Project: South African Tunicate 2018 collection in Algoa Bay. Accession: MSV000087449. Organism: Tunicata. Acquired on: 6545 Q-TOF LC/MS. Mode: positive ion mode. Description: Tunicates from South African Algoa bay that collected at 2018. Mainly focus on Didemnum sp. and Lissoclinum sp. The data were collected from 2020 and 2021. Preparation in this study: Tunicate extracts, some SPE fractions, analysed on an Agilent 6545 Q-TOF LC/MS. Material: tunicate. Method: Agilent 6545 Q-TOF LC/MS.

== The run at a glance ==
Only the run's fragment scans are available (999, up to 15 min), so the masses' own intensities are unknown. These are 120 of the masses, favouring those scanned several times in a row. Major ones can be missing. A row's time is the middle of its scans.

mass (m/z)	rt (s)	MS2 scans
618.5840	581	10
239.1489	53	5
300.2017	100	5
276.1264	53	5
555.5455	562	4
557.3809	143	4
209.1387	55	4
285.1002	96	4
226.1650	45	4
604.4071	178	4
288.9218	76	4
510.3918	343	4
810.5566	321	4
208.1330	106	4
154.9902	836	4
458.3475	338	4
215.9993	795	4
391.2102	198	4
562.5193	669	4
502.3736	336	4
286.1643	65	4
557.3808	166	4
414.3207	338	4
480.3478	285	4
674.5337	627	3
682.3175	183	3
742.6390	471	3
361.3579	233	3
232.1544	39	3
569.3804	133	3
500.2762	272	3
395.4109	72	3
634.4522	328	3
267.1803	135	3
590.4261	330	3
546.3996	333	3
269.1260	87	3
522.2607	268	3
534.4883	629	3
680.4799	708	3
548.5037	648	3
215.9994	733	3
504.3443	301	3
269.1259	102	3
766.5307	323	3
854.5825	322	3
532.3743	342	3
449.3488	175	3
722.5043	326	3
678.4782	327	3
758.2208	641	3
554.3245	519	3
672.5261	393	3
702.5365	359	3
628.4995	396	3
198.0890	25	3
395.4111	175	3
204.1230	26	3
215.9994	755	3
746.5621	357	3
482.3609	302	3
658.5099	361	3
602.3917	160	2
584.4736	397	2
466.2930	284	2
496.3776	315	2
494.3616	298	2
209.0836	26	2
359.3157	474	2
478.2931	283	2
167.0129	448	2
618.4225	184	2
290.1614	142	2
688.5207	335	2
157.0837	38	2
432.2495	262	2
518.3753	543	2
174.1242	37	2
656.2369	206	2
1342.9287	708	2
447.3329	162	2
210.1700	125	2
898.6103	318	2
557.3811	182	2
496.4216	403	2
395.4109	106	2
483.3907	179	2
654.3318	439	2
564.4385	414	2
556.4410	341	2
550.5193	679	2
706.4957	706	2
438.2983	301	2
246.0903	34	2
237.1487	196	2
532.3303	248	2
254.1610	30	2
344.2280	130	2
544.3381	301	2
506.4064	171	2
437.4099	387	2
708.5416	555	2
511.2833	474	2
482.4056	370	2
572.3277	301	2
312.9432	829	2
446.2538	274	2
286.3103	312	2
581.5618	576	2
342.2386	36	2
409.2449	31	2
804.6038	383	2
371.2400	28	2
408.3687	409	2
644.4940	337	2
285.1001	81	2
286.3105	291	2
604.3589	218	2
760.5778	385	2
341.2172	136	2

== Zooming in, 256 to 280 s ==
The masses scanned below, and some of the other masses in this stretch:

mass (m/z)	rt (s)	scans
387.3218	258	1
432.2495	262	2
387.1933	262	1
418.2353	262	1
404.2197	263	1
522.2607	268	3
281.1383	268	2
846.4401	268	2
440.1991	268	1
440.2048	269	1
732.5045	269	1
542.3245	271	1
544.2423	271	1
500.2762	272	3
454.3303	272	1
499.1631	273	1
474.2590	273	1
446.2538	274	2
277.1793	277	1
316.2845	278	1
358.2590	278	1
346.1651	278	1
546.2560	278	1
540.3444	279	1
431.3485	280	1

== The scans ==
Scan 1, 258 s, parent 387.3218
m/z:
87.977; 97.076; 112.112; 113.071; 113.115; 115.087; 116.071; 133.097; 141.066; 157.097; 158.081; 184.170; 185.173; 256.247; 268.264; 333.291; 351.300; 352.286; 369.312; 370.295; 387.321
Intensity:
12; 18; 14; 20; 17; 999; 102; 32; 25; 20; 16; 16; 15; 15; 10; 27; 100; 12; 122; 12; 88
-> [M+H]+ of C21H42N2O4; a weak lead is 3-hydroxyhexadecanoyl ornithine, CCCCCCCCCCCCCC(O)CC(=O)NC(CCCN)C(=O)O or something close to it. Confidence 0.55. Class: Carboxylic acids and derivatives.
Fragment ions:
- 115.087 = C5H11N2O+
- 116.071 = C5H10NO2+
- 351.300 = C21H39N2O2+ (loss of 2 H2O)
- 369.312 = C21H41N2O3+ (loss of H2O)
- 387.321 = precursor

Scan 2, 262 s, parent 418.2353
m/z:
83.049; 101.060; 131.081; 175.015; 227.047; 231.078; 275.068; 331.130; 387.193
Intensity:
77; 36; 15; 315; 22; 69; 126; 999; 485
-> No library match. Candidate ion formulas, none certain: C20H37NO6P+, score 0.75. Top candidate: [M+H]+ of C20H36NO6P. If C20H37NO6P+: peaks explained: 387.193 C19H32O6P+, 331.130 C15H24O6P+, 275.068 C11H16O6P+, 231.078 C10H16O4P+, 175.015 C6H8O4P+, 83.049 C5H7O+. Neutral losses: CH5N to 387.193.

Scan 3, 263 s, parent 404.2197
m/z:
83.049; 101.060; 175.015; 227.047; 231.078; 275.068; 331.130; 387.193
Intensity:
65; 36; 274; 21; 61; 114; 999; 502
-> Likely metal adduct ion. Confidence 0.57.

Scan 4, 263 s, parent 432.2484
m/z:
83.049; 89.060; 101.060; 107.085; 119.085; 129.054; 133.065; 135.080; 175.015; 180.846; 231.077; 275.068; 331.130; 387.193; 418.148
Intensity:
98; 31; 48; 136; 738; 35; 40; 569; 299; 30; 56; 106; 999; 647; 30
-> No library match. No formula scored well. Small ions: 135.080 C9H11O+, 119.085 C9H11+, 107.085 C8H11+, 83.049 C5H7O+.

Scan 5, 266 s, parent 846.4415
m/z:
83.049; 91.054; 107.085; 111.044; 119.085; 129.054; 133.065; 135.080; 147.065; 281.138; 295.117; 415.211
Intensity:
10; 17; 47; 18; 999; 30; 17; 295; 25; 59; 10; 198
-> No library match. No formula scored well. Small ions: 135.080 C9H11O+, 119.085 C9H11+.

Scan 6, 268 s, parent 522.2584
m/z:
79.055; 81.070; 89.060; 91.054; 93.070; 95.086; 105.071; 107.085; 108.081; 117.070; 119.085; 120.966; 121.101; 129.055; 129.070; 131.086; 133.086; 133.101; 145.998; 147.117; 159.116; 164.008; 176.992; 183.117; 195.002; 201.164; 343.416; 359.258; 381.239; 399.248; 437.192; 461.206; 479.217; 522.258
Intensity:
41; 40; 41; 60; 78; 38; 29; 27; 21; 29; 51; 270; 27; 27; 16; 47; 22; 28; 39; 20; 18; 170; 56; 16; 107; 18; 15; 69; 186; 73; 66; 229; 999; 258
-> Tentatively the lipid LPE 20:5 (C25H42NO7P, [M+Na]+). Confidence 0.57.
Fragment ions:
- 79.055 = C6H7+
- 81.070 = C6H9+
- 91.054 = C7H7+
- 93.070 = C7H9+
- 119.085 = C9H11+
- 131.086 = C10H11+
- 164.008 = C2H8NNaO4P+
- 176.992 = C3H7NaO5P+
- 195.002 = C3H9NaO6P+
- 359.258 = C23H35O3+
- 381.239 = C23H34NaO3+
- 461.206 = C23H35NaO6P+ (loss of C2H7NO)
- 479.217 = C23H37NaO7P+ (loss of C2H5N)
- 522.258 = precursor

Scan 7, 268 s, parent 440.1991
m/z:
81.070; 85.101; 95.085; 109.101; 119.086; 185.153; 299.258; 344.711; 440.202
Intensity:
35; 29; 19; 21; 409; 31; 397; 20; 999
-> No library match. No formula scored well. Small ions: 119.086 C9H11+, 109.101 C8H13+, 85.101 C6H13+, 81.070 C6H9+.

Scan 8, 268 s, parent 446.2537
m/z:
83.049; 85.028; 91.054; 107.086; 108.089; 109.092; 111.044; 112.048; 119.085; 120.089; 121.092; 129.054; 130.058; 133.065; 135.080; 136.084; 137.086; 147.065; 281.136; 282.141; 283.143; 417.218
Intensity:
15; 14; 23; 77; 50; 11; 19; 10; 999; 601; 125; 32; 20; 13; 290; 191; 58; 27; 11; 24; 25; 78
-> Ion C25H36NO6+, likely [M+NH4]+ of C25H32O6; structure open. This scan alone may not settle the call. Confidence 0.89.
Fragment ions:
- 107.086 = C8H11+
- 119.085 = C9H11+
- 135.080 = C9H11O+
Chance of each structure for C25H32O6 [M+NH4]+:
- 0.17 Cc1ccc(C2OC3COC(c4ccc(C(C)C)cc4)OC3C(C(O)CO)O2)cc1C
- 0.09 Cc1ccc(C2OCC3OC(c4ccc(C(C)C)cc4)OC(C(O)CO)C3O2)cc1C
- 0.04 Cc1ccc(C2OC(C(O)CO)C3OC(c4ccc(C)c(C)c4)OC(C)C3O2)cc1C
- 0.70 other

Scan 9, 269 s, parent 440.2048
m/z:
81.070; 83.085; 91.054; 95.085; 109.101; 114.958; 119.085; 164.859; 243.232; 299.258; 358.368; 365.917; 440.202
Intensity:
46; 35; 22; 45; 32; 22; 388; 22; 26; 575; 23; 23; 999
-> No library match. No formula scored well. Small ions: 119.085 C9H11+, 109.101 C8H13+, 95.085 C7H11+, 83.085 C6H11+, 81.070 C6H9+.

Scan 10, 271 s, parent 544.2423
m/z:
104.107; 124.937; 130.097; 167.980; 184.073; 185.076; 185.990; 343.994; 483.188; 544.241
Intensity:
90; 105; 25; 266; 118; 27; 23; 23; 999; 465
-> Elutes with scan 6, and together they fit one molecule, C25H42NO7P, as [M+Na]+ there and [M+2Na-H]+ here. Without that clue: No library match. Candidate ion formulas, none certain: C24H39N3O9P+, score 0.19. Small ions: 104.107 C5H14NO+.

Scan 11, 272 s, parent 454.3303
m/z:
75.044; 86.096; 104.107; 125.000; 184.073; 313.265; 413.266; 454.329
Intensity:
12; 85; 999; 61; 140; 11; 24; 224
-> Probably LPC O-14:0, C22H48NO6P, as [M+H]+. Confidence 0.80.
Fragment ions:
- 86.096 = C5H12N+
- 104.107 = C5H14NO+
- 125.000 = C2H6O4P+
- 184.073 = C5H15NO4P+
- 454.329 = precursor

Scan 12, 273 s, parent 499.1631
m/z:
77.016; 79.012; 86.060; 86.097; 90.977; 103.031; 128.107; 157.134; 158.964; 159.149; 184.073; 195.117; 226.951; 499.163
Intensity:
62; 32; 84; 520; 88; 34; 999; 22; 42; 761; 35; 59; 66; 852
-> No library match. No formula scored well. Small ions: 159.149 C8H19N2O+, 128.107 C7H14NO+, 86.097 C5H12N+, 86.060 C4H8NO+.

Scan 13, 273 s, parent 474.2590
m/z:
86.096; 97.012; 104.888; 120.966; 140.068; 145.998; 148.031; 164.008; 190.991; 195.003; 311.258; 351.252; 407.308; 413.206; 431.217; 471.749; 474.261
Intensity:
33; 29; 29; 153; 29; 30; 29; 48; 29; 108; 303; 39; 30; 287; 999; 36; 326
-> Tentatively the lipid LPE 16:1 (C21H42NO7P, [M+Na]+). Confidence 0.51.
Fragment ions:
- 164.008 = C2H8NNaO4P+
- 195.003 = C3H9NaO6P+
- 311.258 = C19H35O3+
- 413.206 = C19H35NaO6P+ (loss of C2H7NO)
- 431.217 = C19H37NaO7P+ (loss of C2H5N)
- 474.261 = precursor

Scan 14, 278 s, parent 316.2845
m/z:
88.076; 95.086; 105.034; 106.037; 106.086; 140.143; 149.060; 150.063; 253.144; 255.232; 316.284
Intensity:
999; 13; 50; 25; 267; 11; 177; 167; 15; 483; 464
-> Likely N,N-bis(2-hydroxyethyl)tetradecanamide, CCCCCCCCCCCCCC(=O)N(CCO)CCO or a close isomer (C18H37NO3, [M+H]+). Confidence 0.70. Class: Fatty Acyls.
Fragment ions:
- 88.076 = C4H10NO+
- 106.086 = C4H12NO2+
- 255.232 = C16H31O2+ (loss of C2H7NO)
- 316.284 = precursor

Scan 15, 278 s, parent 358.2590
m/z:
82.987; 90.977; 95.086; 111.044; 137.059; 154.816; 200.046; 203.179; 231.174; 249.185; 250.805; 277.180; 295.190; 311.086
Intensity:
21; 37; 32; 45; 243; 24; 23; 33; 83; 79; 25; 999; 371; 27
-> [M+NH4]+ of C19H32O5; a weak lead is COC(=O)CCCCCCCCCCC1(OC)OC(=O)C(C)=C1C or something close to it. Confidence 0.60.
Fragment ions:
- 111.044 = C6H7O2+
- 137.059 = C8H9O2+
- 231.174 = C16H23O+
- 249.185 = C16H25O2+
- 277.180 = C17H25O3+
- 295.190 = C17H27O4+

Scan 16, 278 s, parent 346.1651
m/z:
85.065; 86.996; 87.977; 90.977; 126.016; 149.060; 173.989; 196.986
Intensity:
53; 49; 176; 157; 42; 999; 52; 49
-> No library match. Candidate ion formulas, none certain: C19H24NO5+, score 0.47. Small ions: 85.065 C5H9O+.

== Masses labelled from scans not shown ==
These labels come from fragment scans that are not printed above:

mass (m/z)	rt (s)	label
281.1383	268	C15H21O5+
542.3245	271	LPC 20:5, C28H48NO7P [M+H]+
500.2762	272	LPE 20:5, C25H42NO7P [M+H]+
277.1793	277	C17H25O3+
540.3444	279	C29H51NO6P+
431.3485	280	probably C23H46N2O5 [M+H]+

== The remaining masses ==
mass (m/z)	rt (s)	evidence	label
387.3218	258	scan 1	tentatively 3-hydroxyhexadecanoyl ornithine or an isomer, C21H42N2O4 [M+H]+
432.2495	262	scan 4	unknown
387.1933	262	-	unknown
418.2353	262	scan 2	unknown
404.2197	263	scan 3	probably a metal adduct ion
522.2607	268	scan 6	tentatively LPE 20:5, C25H42NO7P [M+Na]+
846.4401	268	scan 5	unknown
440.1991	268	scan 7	unknown
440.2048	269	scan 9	unknown
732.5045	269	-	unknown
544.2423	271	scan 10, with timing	probably [M+2Na-H]+ of the molecule that gives 500.2762 (LPE 20:5)
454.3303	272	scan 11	likely LPC O-14:0, C22H48NO6P [M+H]+
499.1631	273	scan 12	unknown
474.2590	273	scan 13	tentatively LPE 16:1, C21H42NO7P [M+Na]+
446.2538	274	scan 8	probably C25H32O6 [M+NH4]+
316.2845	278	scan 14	likely N,N-bis(2-hydroxyethyl)tetradecanamide or an isomer, C18H37NO3 [M+H]+, usually a lab contaminant
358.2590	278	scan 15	tentatively COC(=O)CCCCCCCCCCC1(OC)OC(=O)C(C)=C1C or an isomer, C19H32O5 [M+NH4]+
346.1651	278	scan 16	unknown
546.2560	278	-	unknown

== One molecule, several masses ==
- At 272 s, 2 masses probably come from one molecule, LPE 20:5 (C25H42NO7P): 500.2762 [M+H]+ and 544.2423 [M+2Na-H]+.